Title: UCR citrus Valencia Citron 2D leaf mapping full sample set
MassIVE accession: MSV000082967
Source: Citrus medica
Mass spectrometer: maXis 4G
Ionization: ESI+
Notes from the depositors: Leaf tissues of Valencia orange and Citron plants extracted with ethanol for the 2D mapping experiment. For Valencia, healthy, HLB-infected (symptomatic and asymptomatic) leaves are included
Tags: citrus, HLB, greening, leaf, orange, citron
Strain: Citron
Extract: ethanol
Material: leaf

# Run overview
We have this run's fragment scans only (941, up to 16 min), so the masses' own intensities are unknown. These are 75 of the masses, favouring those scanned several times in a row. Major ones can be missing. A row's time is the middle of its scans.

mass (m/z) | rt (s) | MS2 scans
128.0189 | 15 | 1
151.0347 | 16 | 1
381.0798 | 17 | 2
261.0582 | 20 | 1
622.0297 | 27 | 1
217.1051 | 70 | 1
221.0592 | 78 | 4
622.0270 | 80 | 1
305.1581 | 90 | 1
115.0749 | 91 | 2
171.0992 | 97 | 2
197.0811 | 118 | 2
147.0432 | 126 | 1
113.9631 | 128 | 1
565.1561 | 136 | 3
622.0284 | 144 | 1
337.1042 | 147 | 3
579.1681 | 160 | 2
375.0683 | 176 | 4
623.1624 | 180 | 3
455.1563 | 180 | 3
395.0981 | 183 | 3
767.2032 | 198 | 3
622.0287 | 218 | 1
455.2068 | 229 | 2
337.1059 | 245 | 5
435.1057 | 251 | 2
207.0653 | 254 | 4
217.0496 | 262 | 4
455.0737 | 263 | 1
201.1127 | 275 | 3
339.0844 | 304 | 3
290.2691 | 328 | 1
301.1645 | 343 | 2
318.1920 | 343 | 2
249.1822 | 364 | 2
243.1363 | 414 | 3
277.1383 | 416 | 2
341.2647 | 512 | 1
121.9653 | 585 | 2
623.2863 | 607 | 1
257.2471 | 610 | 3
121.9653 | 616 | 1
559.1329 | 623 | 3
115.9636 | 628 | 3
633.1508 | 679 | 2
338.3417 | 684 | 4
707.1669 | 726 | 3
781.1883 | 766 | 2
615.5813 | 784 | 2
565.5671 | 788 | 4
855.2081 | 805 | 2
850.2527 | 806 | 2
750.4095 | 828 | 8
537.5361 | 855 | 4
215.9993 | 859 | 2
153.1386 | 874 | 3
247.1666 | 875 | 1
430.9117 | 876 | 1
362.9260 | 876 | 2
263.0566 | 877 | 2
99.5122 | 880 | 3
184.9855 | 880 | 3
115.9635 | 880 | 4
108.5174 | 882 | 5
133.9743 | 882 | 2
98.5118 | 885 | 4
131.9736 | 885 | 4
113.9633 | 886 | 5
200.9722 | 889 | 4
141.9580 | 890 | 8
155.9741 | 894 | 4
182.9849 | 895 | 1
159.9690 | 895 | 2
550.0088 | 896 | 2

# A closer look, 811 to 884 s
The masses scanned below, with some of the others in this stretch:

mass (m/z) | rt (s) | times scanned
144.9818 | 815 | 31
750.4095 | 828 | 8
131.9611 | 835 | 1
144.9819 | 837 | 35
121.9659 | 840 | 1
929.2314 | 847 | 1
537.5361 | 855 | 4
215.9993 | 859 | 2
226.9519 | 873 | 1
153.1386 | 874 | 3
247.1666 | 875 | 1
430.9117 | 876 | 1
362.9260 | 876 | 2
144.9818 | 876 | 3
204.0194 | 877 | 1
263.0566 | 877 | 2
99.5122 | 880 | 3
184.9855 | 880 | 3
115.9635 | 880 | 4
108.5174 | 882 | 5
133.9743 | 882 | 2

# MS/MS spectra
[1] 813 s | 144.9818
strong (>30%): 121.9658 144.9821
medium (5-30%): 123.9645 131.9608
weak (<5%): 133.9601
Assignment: Likely inorganic or metal-containing ion.

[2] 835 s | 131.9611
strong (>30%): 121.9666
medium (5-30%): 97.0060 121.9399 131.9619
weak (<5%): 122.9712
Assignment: Likely inorganic or metal-containing ion. A better scan would help confirm this.

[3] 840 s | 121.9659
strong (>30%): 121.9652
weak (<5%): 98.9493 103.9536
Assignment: Likely inorganic or metal-containing ion. A better scan would help confirm this.

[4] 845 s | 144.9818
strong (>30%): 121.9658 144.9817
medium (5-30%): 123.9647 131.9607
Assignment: Likely inorganic or metal-containing ion.

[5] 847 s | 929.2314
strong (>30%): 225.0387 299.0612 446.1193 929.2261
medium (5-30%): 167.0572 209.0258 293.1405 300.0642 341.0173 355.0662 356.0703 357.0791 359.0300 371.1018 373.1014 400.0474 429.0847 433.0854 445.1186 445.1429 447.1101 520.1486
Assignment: Likely siloxane background ion. A better scan would help confirm this.

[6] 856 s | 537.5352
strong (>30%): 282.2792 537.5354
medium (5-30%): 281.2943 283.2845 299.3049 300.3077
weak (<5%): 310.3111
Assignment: Tentatively N-[2-(hexadecanoylamino)ethyl]hexadecanamide, CCCCCCCCCCCCCCCC(=O)NCCNC(=O)CCCCCCCCCCCCCCC or a related isomer (C34H68N2O2, [M+H]+). Class: Fatty Acyls.
Annotated peaks: 281.2943: C18H37N2+; 282.2792: C18H36NO+; 299.3049: C18H39N2O+; 537.5354: precursor

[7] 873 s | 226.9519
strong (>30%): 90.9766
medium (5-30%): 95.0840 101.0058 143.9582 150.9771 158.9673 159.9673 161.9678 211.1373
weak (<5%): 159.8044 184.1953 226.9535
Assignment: Likely salt cluster ion.

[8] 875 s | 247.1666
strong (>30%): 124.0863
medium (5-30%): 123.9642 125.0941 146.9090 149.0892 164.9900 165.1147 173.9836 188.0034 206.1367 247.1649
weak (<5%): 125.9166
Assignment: Composition C12H19N6+; not identified further. A better scan would help confirm this.
Annotated peaks: 124.0863: C6H10N3+; 247.1649: precursor

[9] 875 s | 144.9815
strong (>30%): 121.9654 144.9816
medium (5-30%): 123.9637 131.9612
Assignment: Likely inorganic or metal-containing ion.

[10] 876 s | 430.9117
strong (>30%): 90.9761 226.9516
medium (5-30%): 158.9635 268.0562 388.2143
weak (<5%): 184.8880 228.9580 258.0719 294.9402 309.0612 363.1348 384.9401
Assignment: Likely salt cluster ion.

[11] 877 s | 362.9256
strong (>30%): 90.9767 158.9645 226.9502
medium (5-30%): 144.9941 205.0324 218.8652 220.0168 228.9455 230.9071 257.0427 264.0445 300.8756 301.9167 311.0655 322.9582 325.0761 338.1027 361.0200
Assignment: Likely salt cluster ion.

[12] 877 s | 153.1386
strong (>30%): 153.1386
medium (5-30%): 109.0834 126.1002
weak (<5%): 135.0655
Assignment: Best ion formula, uncertain: C9H17N2+.

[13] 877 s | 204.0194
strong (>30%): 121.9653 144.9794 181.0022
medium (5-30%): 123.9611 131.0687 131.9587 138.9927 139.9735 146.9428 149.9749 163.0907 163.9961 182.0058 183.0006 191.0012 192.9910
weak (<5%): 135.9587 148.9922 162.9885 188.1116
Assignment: Probably not a sample metabolite as such: iron adduct ion, FeC5H12N2O3+.

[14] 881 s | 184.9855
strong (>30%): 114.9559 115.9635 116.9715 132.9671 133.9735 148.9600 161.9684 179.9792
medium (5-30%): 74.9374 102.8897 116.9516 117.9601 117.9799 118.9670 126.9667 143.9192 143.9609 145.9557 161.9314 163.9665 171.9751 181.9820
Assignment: Likely inorganic or metal-containing ion.

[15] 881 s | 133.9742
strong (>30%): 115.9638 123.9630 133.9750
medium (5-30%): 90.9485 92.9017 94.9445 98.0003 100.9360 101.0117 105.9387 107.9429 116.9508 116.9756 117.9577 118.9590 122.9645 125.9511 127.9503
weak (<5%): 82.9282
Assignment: Likely inorganic or metal-containing ion. A better scan would help confirm this.

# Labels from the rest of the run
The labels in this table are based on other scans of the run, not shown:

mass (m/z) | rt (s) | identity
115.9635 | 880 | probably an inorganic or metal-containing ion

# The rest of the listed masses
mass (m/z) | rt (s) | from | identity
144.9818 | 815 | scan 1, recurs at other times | probably an inorganic or metal-containing ion (perhaps background, or a peak's tail)
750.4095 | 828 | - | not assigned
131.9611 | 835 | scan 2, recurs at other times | probably an inorganic or metal-containing ion (perhaps background, or a peak's tail)
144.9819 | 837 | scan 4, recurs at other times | probably an inorganic or metal-containing ion (perhaps background, or a peak's tail)
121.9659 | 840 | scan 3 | probably an inorganic or metal-containing ion
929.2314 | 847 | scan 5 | probably a siloxane background ion
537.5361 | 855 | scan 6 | tentatively N-[2-(hexadecanoylamino)ethyl]hexadecanamide or an isomer, C34H68N2O2 [M+H]+, usually a lab contaminant
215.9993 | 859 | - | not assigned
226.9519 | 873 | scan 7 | probably a salt cluster ion
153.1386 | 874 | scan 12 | tentatively C9H17N2+
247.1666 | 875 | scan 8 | probably C12H19N6+
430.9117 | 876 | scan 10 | probably a salt cluster ion
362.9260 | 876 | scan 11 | probably a salt cluster ion
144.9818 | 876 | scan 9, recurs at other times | probably an inorganic or metal-containing ion (perhaps background, or a peak's tail)
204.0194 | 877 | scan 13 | probably an iron adduct ion
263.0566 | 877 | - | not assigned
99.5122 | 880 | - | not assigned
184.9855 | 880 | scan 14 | probably an inorganic or metal-containing ion
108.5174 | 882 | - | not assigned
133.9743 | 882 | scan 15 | probably an inorganic or metal-containing ion